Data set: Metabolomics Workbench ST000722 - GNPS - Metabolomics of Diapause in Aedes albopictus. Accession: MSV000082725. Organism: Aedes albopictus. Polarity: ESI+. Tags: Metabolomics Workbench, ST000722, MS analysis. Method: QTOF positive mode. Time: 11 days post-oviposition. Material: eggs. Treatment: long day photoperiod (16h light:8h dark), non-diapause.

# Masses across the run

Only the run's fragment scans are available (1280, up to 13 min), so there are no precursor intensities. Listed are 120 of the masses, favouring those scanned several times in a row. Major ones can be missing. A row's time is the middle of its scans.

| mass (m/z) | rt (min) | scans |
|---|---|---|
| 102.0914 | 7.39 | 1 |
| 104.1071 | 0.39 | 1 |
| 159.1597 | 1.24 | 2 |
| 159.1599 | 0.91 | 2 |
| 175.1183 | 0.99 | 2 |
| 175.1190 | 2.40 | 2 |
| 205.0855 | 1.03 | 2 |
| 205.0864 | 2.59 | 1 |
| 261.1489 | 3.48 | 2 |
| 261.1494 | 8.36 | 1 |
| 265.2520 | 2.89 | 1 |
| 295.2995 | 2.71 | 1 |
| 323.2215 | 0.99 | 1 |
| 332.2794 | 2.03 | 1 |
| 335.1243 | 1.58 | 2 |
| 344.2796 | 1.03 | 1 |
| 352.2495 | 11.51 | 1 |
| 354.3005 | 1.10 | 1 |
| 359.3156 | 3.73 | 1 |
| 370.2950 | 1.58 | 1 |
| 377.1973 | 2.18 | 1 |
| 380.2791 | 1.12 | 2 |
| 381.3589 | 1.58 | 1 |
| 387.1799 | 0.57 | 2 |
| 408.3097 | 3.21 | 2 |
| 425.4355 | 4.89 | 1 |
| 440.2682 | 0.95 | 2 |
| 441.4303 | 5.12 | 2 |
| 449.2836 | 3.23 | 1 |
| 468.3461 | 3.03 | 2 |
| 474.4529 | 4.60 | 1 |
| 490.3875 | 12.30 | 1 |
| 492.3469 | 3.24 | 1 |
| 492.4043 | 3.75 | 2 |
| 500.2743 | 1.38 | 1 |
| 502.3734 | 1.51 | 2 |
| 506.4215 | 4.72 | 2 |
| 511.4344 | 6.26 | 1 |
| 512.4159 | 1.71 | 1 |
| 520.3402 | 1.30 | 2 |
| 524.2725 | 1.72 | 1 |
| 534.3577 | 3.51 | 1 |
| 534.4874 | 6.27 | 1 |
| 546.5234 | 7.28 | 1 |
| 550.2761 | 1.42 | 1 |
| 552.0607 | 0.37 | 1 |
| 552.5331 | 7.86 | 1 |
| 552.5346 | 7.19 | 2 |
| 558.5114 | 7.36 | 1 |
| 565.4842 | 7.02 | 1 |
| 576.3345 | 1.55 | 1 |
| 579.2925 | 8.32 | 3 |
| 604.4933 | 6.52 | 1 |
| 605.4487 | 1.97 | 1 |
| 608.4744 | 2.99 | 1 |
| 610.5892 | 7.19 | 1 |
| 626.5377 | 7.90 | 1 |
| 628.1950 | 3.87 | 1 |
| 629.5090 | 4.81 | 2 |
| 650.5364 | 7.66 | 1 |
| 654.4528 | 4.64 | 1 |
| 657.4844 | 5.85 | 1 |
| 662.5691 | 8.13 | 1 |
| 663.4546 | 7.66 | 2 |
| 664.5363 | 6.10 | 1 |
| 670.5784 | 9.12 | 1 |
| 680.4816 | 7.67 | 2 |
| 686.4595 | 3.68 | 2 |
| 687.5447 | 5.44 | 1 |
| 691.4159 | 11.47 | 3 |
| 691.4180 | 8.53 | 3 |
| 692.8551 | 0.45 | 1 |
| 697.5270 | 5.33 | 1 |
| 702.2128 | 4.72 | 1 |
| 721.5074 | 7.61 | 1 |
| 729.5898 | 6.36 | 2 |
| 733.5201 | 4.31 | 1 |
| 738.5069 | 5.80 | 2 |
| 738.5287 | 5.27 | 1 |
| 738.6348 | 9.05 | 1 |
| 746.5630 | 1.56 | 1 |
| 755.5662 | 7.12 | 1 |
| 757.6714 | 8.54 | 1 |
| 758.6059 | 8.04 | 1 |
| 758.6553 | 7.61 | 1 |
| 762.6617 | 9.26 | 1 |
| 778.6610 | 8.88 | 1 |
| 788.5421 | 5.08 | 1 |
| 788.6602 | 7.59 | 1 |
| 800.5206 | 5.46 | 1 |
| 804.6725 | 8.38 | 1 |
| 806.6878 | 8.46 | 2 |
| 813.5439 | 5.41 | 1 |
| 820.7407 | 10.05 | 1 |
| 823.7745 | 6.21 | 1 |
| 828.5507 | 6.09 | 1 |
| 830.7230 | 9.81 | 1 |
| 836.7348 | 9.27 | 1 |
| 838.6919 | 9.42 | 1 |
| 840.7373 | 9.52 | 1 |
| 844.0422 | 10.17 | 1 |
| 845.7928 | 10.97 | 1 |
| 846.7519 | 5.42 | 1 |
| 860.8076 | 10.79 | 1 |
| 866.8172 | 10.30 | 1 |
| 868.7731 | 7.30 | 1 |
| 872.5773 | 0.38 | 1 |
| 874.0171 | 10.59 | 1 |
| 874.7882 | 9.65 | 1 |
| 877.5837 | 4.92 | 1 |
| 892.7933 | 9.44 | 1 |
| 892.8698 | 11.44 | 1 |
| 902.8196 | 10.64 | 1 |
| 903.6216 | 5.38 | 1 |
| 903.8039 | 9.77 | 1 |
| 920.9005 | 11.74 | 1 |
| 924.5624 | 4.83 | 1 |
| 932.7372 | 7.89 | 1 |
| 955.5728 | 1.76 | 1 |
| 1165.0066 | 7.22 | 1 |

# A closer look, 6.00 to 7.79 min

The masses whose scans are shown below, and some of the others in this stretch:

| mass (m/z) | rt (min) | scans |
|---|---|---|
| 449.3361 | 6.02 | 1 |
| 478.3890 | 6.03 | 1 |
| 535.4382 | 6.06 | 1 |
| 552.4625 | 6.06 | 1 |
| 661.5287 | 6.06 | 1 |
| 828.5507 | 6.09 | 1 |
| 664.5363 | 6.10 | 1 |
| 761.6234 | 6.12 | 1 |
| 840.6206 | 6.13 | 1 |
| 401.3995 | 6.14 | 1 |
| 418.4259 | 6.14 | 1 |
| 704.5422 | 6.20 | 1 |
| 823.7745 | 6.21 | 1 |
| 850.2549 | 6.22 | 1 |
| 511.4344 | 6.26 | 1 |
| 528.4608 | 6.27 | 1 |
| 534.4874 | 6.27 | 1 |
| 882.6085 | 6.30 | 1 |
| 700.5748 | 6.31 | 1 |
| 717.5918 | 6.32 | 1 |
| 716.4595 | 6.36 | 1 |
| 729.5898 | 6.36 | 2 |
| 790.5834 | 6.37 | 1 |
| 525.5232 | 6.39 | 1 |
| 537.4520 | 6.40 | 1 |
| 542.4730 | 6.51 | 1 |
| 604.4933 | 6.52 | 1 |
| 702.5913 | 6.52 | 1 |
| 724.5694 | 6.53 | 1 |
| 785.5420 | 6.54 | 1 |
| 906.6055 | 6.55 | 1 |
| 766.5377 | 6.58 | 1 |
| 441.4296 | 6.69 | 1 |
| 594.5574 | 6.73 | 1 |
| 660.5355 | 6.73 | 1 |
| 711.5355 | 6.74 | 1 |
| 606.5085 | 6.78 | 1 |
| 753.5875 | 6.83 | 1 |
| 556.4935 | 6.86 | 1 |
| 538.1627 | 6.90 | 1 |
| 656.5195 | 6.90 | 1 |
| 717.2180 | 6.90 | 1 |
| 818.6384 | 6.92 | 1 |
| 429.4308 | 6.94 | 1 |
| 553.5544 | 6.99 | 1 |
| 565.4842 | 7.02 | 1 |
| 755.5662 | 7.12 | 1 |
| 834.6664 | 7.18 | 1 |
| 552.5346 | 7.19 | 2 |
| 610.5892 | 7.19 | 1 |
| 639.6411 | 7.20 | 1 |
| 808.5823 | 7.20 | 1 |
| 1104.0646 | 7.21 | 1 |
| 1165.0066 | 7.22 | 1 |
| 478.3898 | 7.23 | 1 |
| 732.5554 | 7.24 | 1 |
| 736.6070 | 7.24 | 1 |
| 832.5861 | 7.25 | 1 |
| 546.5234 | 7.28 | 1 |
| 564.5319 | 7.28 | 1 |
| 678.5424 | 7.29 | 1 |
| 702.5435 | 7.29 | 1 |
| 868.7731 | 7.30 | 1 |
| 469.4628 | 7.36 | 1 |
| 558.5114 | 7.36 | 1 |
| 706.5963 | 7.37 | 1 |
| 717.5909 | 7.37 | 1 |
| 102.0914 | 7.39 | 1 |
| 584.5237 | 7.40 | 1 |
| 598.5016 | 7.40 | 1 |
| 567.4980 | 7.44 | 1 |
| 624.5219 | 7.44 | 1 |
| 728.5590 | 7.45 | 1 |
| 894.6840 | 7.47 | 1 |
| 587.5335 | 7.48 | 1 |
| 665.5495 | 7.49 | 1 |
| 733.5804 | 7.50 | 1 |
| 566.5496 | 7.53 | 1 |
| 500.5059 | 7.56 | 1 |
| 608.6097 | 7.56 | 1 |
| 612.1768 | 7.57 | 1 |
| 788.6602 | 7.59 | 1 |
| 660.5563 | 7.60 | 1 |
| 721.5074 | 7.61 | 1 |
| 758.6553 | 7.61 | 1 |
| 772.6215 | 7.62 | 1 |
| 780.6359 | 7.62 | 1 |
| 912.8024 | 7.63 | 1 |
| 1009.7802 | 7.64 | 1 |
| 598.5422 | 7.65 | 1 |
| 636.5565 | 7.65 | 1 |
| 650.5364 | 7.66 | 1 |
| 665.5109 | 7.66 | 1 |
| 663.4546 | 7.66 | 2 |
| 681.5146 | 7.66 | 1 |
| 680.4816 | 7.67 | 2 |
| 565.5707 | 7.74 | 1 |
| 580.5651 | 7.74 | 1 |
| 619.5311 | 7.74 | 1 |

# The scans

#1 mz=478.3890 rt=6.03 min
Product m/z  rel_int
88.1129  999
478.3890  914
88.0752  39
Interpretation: Tentative composition C29H52NO4+. Class: Steroids and steroid derivatives.
Fragment ions:
- 478.3890 precursor
- 88.1129 C5H14N+

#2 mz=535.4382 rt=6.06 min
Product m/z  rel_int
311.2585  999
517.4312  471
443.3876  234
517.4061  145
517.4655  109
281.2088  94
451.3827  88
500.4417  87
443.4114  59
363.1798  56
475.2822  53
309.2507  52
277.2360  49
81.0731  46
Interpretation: Tentative composition C33H59O5+.
Fragment ions:
- 443.4114 C27H55O4+ (loss of C6H4O)
- 443.3876 C30H51O2+ (loss of C3H8O3)
- 311.2585 C19H35O3+
- 277.2360 C15H33O4+

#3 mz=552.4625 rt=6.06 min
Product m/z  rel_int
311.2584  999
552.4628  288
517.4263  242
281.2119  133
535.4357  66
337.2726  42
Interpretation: Level 3: DG 14:2_16:1 | C33H58O5 | [M+NH4]+. Chain lengths come from the fragments; sn-positions and double-bond positions are open.
Fragment ions:
- 552.4628 precursor
- 535.4357 C33H59O5+ (loss of NH3)
- 517.4263 C33H57O4+ (loss of H2O + NH3)
- 337.2726 C21H37O3+
- 311.2584 C19H35O3+
- 281.2119 C17H29O3+

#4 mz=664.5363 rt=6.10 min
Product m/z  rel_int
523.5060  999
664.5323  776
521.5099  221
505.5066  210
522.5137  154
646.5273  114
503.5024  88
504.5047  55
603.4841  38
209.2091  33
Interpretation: Losses from the precursor: H2O to 646.5273. Candidate ion formulas, none certain: C35H75N3O6P+, score 0.29.

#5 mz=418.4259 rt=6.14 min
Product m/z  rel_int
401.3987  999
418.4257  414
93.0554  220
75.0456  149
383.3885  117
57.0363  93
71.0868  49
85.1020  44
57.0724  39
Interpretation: A weak lead: MG O-22:0, C25H52O3, [M+NH4]+.
Fragment ions:
- 418.4257 precursor
- 401.3987 C25H53O3+ (loss of NH3)
- 383.3885 C25H51O2+ (loss of H2O + NH3)
- 93.0554 C3H9O3+
- 85.1020 C6H13+

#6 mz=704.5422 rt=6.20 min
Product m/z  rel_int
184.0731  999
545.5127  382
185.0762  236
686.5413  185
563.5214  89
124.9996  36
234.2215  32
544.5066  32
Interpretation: Tentative composition C38H76N2O7P+. What was isolated is the M+1 isotope of that ion.

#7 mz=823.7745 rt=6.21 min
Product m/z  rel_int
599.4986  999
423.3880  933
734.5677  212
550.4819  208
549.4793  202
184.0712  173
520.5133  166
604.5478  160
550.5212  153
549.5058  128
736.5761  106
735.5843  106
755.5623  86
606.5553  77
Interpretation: Appears at about the same time as scan 5, and together they fit one molecule, C25H52O3, as [M+NH4]+ there and [2M+Na]+ here. The ion is then C50H104NaO6+.

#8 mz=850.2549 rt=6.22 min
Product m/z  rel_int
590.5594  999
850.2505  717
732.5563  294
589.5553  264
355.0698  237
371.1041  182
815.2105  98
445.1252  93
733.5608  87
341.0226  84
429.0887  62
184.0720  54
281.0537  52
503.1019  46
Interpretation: Likely siloxane background ion. This scan alone may not settle the call.

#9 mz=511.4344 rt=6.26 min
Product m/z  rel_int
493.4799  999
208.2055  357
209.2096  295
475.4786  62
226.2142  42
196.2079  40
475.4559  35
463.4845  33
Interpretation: Tentative composition C31H59O5+. This ion alone may not settle the call. Some main peaks are unassigned, so the spectrum may be mixed.

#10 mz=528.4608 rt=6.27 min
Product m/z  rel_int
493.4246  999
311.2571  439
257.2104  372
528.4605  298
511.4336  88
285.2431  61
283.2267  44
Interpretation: [M+NH4]+ of DG 12:0_16:1, C31H58O5 (rule-based lipid annotation).
Fragment ions:
- 528.4605 precursor
- 511.4336 C31H59O5+ (loss of NH3)
- 493.4246 C31H57O4+ (loss of H2O + NH3)
- 311.2571 C19H35O3+
- 285.2431 C17H33O3+
- 283.2267 C17H31O3+
- 257.2104 C15H29O3+

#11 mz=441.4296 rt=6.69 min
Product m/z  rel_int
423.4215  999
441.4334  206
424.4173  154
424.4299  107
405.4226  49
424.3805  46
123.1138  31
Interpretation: Candidate ion formulas, none certain: C28H57O3+, score 0.95. The first would be C28H56O3 as [M+H]+.

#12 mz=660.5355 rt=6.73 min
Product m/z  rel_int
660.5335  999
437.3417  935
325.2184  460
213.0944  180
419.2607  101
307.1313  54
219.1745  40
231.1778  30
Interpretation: Ion C44H70NO3+, likely [M+NH4]+ of C44H66O3; structure open.
Candidates for C44H66O3 [M+NH4]+, with the chance of each:
- CC(C)(C)CC(C)(C)c1ccc(O)c(Cc2cc(C(C)(C)CC(C)(C)C)cc(Cc3cc(C(C)(C)CC(C)(C)C)ccc3O)c2O)c1 (20%)
- 2,6-bis[(2-hydroxy-5-octylphenyl)methyl]-4-octylphenol, CCCCCCCCc1ccc(O)c(Cc2cc(CCCCCCCC)cc(Cc3cc(CCCCCCCC)ccc3O)c2O)c1 (3%)
- CC(C)(C)CC(C)(C)c1ccc(OC(C)(Oc2ccc(C(C)(C)CC(C)(C)C)cc2)Oc2ccc(C(C)(C)CC(C)(C)C)cc2)cc1 (3%)
- something else (74%)
Fragment ions:
- 660.5335 precursor
- 437.3417 C30H45O2+
- 419.2607 C28H35O3+
- 325.2184 C22H29O2+
- 307.1313 C20H19O3+
- 219.1745 C15H23O+

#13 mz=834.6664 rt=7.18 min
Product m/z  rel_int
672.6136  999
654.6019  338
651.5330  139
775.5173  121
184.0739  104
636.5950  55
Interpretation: Losses from the precursor: C6H10O5 to 672.6136, C6H12O6 to 654.6019.

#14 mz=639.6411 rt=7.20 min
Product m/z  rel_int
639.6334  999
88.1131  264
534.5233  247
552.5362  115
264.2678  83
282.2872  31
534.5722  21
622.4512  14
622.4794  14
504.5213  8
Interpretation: By mass alone: 88.1131 C5H14N+. Candidate ion formulas, none certain: C40H83N2O3+, score 0.32.

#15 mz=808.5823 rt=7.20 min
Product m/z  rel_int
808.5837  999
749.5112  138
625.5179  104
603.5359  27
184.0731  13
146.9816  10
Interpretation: Tentative composition C44H84NNaO8P+. Class: Glycerophospholipids.
Fragment ions:
- 808.5837 precursor
- 749.5112 C41H75NaO8P+ (loss of C3H9N)
- 146.9816 C2H5NaO4P+

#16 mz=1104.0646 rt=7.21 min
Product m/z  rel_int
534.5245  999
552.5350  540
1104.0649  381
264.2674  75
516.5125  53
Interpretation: Tentative composition C70H139N2O6+. Some main peaks are unassigned, so the spectrum may be mixed.

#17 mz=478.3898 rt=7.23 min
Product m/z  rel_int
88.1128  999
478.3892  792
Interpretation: Tentative composition C29H52NO4+.
Fragment ions:
- 478.3892 precursor
- 88.1128 C5H14N+

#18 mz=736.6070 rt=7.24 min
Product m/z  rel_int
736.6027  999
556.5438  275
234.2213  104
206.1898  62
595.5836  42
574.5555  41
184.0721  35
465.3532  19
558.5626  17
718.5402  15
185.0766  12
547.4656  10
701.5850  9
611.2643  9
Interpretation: Tentative composition C44H82NO7+.
Fragment ions:
- 736.6027 precursor
- 595.5836 C42H75O+
- 574.5555 C38H72NO2+
- 558.5626 C38H72NO+
- 556.5438 C38H70NO+
- 234.2213 C16H28N+
- 206.1898 C14H24N+

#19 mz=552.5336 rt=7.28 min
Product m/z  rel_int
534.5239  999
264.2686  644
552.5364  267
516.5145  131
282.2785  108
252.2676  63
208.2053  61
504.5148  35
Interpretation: The fragments point to ceramide: Cer 18:1;O2/17:0, C35H69NO3, [M+H]+.
Fragment ions:
- 552.5364 precursor
- 534.5239 C35H68NO2+ (loss of H2O)
- 516.5145 C35H66NO+ (loss of 2 H2O)
- 282.2785 C18H36NO+
- 264.2686 C18H34N+
- 252.2676 C17H34N+
- 208.2053 C14H26N+

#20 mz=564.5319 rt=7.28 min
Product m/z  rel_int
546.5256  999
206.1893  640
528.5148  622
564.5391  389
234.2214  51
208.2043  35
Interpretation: A weak lead: Cer 36:2;O2, C36H69NO3, [M+H]+.
Fragment ions:
- 564.5391 precursor
- 546.5256 C36H68NO2+ (loss of H2O)
- 528.5148 C36H66NO+ (loss of 2 H2O)
- 234.2214 C16H28N+
- 206.1893 C14H24N+

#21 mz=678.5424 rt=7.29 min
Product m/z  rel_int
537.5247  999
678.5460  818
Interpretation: Tentative composition C37H77NO7P+. Class: Glycerophospholipids.
Fragment ions:
- 678.5460 precursor
- 537.5247 C35H69O3+

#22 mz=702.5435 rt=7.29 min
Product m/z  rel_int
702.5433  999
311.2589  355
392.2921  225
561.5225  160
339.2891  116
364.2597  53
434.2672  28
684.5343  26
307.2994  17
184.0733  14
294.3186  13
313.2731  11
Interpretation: A weak lead: PE O-34:2, C39H76NO7P, [M+H]+.
Fragment ions:
- 702.5433 precursor
- 684.5343 C39H75NO6P+ (loss of H2O)
- 561.5225 C37H69O3+
- 434.2672 C21H41NO6P+
- 392.2921 C20H43NO4P+
- 364.2597 C18H39NO4P+
- 339.2891 C21H39O3+
- 311.2589 C19H35O3+
- 307.2994 C21H39O+

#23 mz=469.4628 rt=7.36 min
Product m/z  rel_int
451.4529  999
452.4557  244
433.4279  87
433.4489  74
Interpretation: Losses from the precursor: H2O to 451.4529. Candidate ion formulas, none certain: C30H61O3+, score 0.92. The first would be C30H60O3 as [M+H]+.

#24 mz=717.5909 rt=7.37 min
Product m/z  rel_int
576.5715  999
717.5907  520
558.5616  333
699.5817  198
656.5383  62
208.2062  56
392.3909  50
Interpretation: Likely the lipid PE-Cer 38:1;O2 (C40H81N2O6P, [M+H]+).
Fragment ions:
- 717.5907 precursor
- 699.5817 C40H80N2O5P+ (loss of H2O)
- 656.5383 C38H75NO5P+ (loss of C2H7NO)
- 576.5715 C38H74NO2+
- 558.5616 C38H72NO+
- 392.3909 C26H50NO+
- 208.2062 C14H26N+

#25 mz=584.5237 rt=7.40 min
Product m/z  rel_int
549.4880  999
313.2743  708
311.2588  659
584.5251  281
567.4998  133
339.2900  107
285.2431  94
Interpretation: DG 16:0_16:1, C35H66O5, [M+NH4]+; diacylglycerol by its class-specific fragments.
Fragment ions:
- 584.5251 precursor
- 567.4998 C35H67O5+ (loss of NH3)
- 549.4880 C35H65O4+ (loss of H2O + NH3)
- 339.2900 C21H39O3+
- 313.2743 C19H37O3+
- 311.2588 C19H35O3+
- 285.2431 C17H33O3+

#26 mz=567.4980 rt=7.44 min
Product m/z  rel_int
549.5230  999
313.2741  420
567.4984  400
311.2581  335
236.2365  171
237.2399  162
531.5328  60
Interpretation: Comes out with scan 25, and together they fit one molecule, C35H66O5, as [M+NH4]+ there and [M+H]+ here. The ion is then C35H67O5+.

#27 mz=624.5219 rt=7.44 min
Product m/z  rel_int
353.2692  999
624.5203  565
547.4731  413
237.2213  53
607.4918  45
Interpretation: Tentative composition C37H70NO6+.
Fragment ions:
- 624.5203 precursor
- 607.4918 C37H67O6+ (loss of NH3)
- 547.4731 C35H63O4+ (loss of C2H7NO2)
- 353.2692 C21H37O4+
- 237.2213 C16H29O+

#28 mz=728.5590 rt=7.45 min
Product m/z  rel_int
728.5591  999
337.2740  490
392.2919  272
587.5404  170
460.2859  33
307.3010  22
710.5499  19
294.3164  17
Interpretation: A weak lead: PE O-36:3, C41H78NO7P, [M+H]+.
Fragment ions:
- 728.5591 precursor
- 587.5404 C39H71O3+
- 337.2740 C21H37O3+
- 307.3010 C21H39O+

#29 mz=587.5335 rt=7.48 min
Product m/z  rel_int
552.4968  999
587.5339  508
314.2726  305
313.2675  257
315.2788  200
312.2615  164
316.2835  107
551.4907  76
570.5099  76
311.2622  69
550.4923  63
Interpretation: Losses from the precursor: H2O + NH3 to 552.4968. Candidate ion formulas, none certain: C34H71N2O5+, score 0.59. The first would be C34H67NO5 as [M+NH4]+. Under C34H71N2O5+: assigned ions: 570.5099 C34H68NO5+, 552.4968 C34H66NO4+, 316.2835 C18H38NO3+, 315.2788 C21H35N2+.

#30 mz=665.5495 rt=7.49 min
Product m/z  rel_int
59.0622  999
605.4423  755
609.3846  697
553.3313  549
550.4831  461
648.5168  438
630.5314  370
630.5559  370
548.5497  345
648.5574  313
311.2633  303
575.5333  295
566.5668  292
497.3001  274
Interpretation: Tentative composition C39H73N2O6+. This ion alone may not settle the call.

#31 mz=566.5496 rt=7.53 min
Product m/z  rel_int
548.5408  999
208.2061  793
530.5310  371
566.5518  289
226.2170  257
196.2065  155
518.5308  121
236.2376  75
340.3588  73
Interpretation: A weak lead: Cer 36:1;O2, C36H71NO3, [M+H]+.
Fragment ions:
- 566.5518 precursor
- 548.5408 C36H70NO2+ (loss of H2O)
- 530.5310 C36H68NO+ (loss of 2 H2O)
- 518.5308 C35H68NO+ (loss of CH4O2)
- 340.3588 C22H46NO+
- 236.2376 C16H30N+
- 226.2170 C14H28NO+
- 208.2061 C14H26N+
- 196.2065 C13H26N+

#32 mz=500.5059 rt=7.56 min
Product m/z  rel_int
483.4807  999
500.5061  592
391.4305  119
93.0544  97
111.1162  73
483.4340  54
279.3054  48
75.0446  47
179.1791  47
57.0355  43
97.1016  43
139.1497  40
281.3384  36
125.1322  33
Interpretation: Losses from the precursor: NH3 to 483.4807. Candidate ion formulas, none certain: C31H66NO3+, score 0.87. Under C31H66NO3+: fragment formulas: 483.4807 C31H63O3+, 391.4305 C28H55+, 179.1791 C13H23+, 111.1162 C8H15+, 97.1016 C7H13+, 93.0544 C3H9O3+, 75.0446 C3H7O2+.

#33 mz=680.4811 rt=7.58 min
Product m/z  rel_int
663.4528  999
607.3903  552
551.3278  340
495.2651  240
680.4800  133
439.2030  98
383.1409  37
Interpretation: [M+NH4]+ of C42H63O4P, probably Tris(2,4-di-tert-butylphenyl)phosphate, CC(C)(C)c1ccc(OP(=O)(Oc2ccc(C(C)(C)C)cc2C(C)(C)C)Oc2ccc(C(C)(C)C)cc2C(C)(C)C)c(C(C)(C)C)c1. Class: Organic phosphoric acids and derivatives.
Candidates for C42H63O4P [M+NH4]+, with the chance of each:
- Tris(2,4-di-tert-butylphenyl)phosphate, CC(C)(C)c1ccc(OP(=O)(Oc2ccc(C(C)(C)C)cc2C(C)(C)C)Oc2ccc(C(C)(C)C)cc2C(C)(C)C)c(C(C)(C)C)c1 (73%)
- tris(3,5-ditert-butylphenyl) phosphate, CC(C)(C)c1cc(OP(=O)(Oc2cc(C(C)(C)C)cc(C(C)(C)C)c2)Oc2cc(C(C)(C)C)cc(C(C)(C)C)c2)cc(C(C)(C)C)c1 (4%)
- something else (23%)
Fragment ions:
- 680.4800 precursor
- 663.4528 C42H64O4P+ (loss of NH3)
- 607.3903 C38H56O4P+ (loss of C4H11N)
- 551.3278 C34H48O4P+
- 495.2651 C30H40O4P+
- 439.2030 C26H32O4P+

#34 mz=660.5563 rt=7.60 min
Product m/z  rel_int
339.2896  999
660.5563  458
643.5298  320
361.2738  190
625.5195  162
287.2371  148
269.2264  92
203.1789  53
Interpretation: Fragments are those of a diacylglycerol. Mass fits DG 18:1_20:4, C41H70O5, as [M+NH4]+.
Fragment ions:
- 660.5563 precursor
- 643.5298 C41H71O5+ (loss of NH3)
- 625.5195 C41H69O4+ (loss of H2O + NH3)
- 361.2738 C23H37O3+
- 339.2896 C21H39O3+
- 287.2371 C20H31O+
- 269.2264 C20H29+
- 203.1789 C15H23+

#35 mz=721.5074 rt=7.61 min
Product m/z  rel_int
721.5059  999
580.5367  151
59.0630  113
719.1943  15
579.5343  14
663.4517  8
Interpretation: Tentative composition C44H70N2O4P+. This ion alone may not settle the call.

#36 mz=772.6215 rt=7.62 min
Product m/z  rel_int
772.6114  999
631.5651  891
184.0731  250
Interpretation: Ion C44H87NO7P+, likely [M+H]+ of C44H86NO7P; structure open. Class: Glycerophospholipids. This scan alone may not settle the call.
Fragment ions:
- 631.5651 C41H75O4+
- 184.0731 C5H15NO4P+

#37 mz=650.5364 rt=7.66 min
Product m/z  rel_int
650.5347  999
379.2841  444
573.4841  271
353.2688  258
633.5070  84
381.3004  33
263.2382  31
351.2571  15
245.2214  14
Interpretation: Tentative composition C39H72NO6+.
Fragment ions:
- 650.5347 precursor
- 633.5070 C39H69O6+ (loss of NH3)
- 573.4841 C37H65O4+ (loss of C2H7NO2)
- 381.3004 C23H41O4+
- 379.2841 C23H39O4+
- 353.2688 C21H37O4+
- 263.2382 C18H31O+

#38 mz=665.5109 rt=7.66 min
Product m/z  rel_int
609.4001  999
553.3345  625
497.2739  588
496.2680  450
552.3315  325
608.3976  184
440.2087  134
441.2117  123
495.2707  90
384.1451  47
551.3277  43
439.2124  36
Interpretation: Elutes with scan 34, and together they fit one molecule, C41H70O5, as [M+NH4]+ there and [M+Na]+ here. The ion is then C41H70NaO5+.

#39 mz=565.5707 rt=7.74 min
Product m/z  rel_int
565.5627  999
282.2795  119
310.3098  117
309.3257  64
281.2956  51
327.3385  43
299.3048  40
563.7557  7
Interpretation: Likely N-[2-(hexadecanoylamino)ethyl]octadecanamide, CCCCCCCCCCCCCCCCCC(=O)NCCNC(=O)CCCCCCCCCCCCCCC or a close isomer (C36H72N2O2, [M+H]+). Class: Fatty Acyls.
Fragment ions:
- 565.5627 precursor
- 327.3385 C20H43N2O+
- 310.3098 C20H40NO+
- 309.3257 C20H41N2+
- 299.3048 C18H39N2O+
- 282.2795 C18H36NO+
- 281.2956 C18H37N2+

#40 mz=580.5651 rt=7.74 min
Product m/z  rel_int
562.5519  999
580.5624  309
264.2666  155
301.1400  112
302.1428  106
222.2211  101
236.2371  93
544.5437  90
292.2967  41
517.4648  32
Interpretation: Ion C37H74NO3+, likely [M+H]+ of C37H73NO3; structure open. This scan alone may not settle the call.
Fragment ions:
- 580.5624 precursor
- 562.5519 C37H72NO2+ (loss of H2O)
- 544.5437 C37H70NO+ (loss of 2 H2O)
- 264.2666 C18H34N+
- 236.2371 C16H30N+
- 222.2211 C15H28N+

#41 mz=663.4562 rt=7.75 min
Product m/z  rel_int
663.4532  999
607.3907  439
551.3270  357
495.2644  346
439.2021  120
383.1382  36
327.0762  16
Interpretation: Appears at about the same time as scan 33, and the two masses fit one molecule, C42H63O4P, as [M+NH4]+ there and [M+H]+ here. [M+H]+ of Tris(2,4-di-tert-butylphenyl)phosphate (C42H63O4P); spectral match. CC(C)(C)c1ccc(OP(=O)(Oc2ccc(C(C)(C)C)cc2C(C)(C)C)Oc2ccc(C(C)(C)C)cc2C(C)(C)C)c(C(C)(C)C)c1. Belongs to Organic acids and derivatives > Organic phosphoric acids and derivatives.
Fragment ions:
- 663.4532 precursor
- 607.3907 C38H56O4P+ (loss of C4H8)
- 551.3270 C34H48O4P+
- 495.2644 C30H40O4P+
- 439.2021 C26H32O4P+
- 383.1382 C22H24O4P+

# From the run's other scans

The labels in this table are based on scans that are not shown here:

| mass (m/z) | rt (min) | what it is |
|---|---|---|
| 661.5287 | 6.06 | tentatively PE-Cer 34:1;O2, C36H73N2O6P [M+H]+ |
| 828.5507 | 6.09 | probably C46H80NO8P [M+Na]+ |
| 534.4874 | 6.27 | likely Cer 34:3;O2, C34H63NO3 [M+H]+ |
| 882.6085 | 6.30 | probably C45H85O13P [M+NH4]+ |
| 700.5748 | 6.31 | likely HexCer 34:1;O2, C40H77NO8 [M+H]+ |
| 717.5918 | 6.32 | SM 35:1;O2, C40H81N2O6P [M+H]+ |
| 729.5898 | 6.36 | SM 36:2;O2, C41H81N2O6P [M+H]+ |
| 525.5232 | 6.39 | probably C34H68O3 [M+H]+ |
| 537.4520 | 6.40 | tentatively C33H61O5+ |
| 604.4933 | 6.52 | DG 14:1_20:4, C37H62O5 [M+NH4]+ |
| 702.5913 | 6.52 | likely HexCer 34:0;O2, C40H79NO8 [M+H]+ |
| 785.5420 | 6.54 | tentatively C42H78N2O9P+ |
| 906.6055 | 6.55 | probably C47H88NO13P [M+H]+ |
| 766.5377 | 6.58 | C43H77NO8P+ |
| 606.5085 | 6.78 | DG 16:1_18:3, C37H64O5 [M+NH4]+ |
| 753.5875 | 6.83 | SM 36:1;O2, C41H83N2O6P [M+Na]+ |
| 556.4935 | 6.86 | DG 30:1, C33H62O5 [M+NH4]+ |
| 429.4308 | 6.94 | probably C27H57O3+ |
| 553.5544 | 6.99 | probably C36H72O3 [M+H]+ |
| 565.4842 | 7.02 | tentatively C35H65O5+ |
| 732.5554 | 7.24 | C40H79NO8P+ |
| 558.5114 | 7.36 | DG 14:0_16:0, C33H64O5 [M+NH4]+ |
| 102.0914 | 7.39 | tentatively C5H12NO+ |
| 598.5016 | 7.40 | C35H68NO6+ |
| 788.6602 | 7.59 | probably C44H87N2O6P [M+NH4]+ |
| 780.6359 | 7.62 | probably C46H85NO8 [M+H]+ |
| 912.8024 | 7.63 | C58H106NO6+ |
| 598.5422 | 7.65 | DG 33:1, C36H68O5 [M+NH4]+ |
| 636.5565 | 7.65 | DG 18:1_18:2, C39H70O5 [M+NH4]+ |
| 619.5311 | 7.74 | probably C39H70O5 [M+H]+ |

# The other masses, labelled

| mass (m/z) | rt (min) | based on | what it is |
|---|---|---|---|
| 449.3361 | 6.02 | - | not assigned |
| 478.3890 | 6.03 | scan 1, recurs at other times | tentatively C29H52NO4+ (perhaps background, or a peak's tail) |
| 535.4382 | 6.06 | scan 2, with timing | probably [M+H]+ of the molecule that gives 552.4625 (DG 14:2_16:1) |
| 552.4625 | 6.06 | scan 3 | DG 14:2_16:1, C33H58O5 [M+NH4]+ |
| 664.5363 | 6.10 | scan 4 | not assigned |
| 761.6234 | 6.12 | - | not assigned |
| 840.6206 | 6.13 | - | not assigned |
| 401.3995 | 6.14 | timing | probably [M+H]+ of the molecule that gives 418.4259 (tentatively MG O-22:0) |
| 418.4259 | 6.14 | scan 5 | tentatively MG O-22:0, C25H52O3 [M+NH4]+ |
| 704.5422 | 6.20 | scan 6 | perhaps an isotope peak of C38H76N2O7P+ |
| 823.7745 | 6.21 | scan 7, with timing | probably [2M+Na]+ of the molecule that gives 418.4259 (tentatively MG O-22:0) |
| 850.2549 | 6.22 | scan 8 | probably a siloxane background ion |
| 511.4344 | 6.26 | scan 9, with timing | probably [M+H]+ of the molecule that gives 528.4608 (DG 12:0_16:1) |
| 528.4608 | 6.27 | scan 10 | DG 12:0_16:1, C31H58O5 [M+NH4]+ |
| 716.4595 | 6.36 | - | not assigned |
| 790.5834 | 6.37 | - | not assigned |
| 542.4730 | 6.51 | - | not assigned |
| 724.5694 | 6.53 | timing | probably [M+Na]+ of the molecule that gives 702.5913 (likely HexCer 34:0;O2) |
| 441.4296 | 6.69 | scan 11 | not assigned |
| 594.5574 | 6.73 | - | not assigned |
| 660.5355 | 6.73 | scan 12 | probably C44H66O3 [M+NH4]+ |
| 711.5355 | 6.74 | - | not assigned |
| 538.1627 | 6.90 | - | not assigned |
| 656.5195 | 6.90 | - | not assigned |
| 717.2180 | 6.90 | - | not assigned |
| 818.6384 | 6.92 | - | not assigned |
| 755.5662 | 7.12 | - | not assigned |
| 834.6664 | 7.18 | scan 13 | not assigned |
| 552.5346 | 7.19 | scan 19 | Cer 18:1;O2/17:0, C35H69NO3 [M+H]+ |
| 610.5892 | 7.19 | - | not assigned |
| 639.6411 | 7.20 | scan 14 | not assigned |
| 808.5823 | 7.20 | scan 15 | tentatively C44H84NNaO8P+ |
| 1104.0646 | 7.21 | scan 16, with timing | probably [2M+H]+ of the molecule that gives 552.5346 (Cer 18:1;O2/17:0) |
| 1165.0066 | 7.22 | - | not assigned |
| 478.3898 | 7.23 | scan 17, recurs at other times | tentatively C29H52NO4+ (perhaps background, or a peak's tail) |
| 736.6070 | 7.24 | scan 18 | tentatively C44H82NO7+ |
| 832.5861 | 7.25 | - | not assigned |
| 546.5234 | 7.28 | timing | probably [M+H-H2O]+ of the molecule that gives 564.5319 (tentatively Cer 36:2;O2) |
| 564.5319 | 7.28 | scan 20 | tentatively Cer 36:2;O2, C36H69NO3 [M+H]+ |
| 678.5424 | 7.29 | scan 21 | tentatively C37H77NO7P+ |
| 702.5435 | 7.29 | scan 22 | tentatively PE O-34:2, C39H76NO7P [M+H]+ |
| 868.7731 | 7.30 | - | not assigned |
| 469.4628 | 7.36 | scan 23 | not assigned |
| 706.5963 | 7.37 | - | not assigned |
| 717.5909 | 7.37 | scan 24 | likely PE-Cer 38:1;O2, C40H81N2O6P [M+H]+ |
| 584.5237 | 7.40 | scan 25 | DG 16:0_16:1, C35H66O5 [M+NH4]+ |
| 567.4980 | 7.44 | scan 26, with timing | probably [M+H]+ of the molecule that gives 584.5237 (DG 16:0_16:1) |
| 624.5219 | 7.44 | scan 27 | tentatively C37H70NO6+ |
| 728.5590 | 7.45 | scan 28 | tentatively PE O-36:3, C41H78NO7P [M+H]+ |
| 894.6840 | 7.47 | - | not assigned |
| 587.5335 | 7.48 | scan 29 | not assigned |
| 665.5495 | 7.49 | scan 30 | tentatively C39H73N2O6+ |
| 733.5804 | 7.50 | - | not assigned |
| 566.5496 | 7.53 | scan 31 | tentatively Cer 36:1;O2, C36H71NO3 [M+H]+ |
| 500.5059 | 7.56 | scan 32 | not assigned |
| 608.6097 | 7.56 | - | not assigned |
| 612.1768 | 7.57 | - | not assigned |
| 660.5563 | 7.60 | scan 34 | DG 18:1_20:4, C41H70O5 [M+NH4]+ |
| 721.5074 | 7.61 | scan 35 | tentatively C44H70N2O4P+ |
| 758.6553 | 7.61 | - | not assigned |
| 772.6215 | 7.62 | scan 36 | probably C44H86NO7P [M+H]+ |
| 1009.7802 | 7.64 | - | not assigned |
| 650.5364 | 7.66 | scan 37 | tentatively C39H72NO6+ |
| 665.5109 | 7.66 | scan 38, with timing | probably [M+Na]+ of the molecule that gives 660.5563 (DG 18:1_20:4) |
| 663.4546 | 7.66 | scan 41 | putatively Tris(2,4-di-tert-butylphenyl)phosphate, C42H63O4P [M+H]+, usually a lab contaminant |
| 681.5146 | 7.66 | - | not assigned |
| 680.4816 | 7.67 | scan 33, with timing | probably [M+NH4]+ of the molecule that gives 663.4546 (putatively Tris(2,4-di-tert-butylphenyl)phosphate), usually a lab contaminant |
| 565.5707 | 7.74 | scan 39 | likely N-[2-(hexadecanoylamino)ethyl]octadecanamide or an isomer, C36H72N2O2 [M+H]+, usually a lab contaminant |
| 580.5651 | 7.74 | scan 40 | probably C37H73NO3 [M+H]+ |

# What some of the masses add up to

- At 6.06 min, 2 masses probably come from one molecule, DG 14:2_16:1 (C33H58O5): 552.4625 [M+NH4]+ and 535.4382 [M+H]+.
- At 6.14 min, 3 masses probably come from one molecule, tentatively MG O-22:0 (C25H52O3): 418.4259 [M+NH4]+, 401.3995 [M+H]+ and 823.7745 [2M+Na]+.
- At 6.27 min, 2 masses probably come from one molecule, DG 12:0_16:1 (C31H58O5): 528.4608 [M+NH4]+ and 511.4344 [M+H]+.
- At 6.52 min, 2 masses probably come from one molecule, likely HexCer 34:0;O2 (C40H79NO8): 702.5913 [M+H]+ and 724.5694 [M+Na]+.
- At 7.19 min, 2 masses probably come from one molecule, Cer 18:1;O2/17:0 (C35H69NO3): 552.5346 [M+H]+ and 1104.0646 [2M+H]+.
- At 7.28 min, 2 masses probably come from one molecule, tentatively Cer 36:2;O2 (C36H69NO3): 564.5319 [M+H]+ and 546.5234 [M+H-H2O]+.
- At 7.40 min, 2 masses probably come from one molecule, DG 16:0_16:1 (C35H66O5): 584.5237 [M+NH4]+ and 567.4980 [M+H]+.
- At 7.60 min, 2 masses probably come from one molecule, DG 18:1_20:4 (C41H70O5): 660.5563 [M+NH4]+ and 665.5109 [M+Na]+.
- At 7.66 min, 2 masses probably come from one molecule, putatively Tris(2,4-di-tert-butylphenyl)phosphate (C42H63O4P), usually a lab contaminant: 663.4546 [M+H]+ and 680.4816 [M+NH4]+.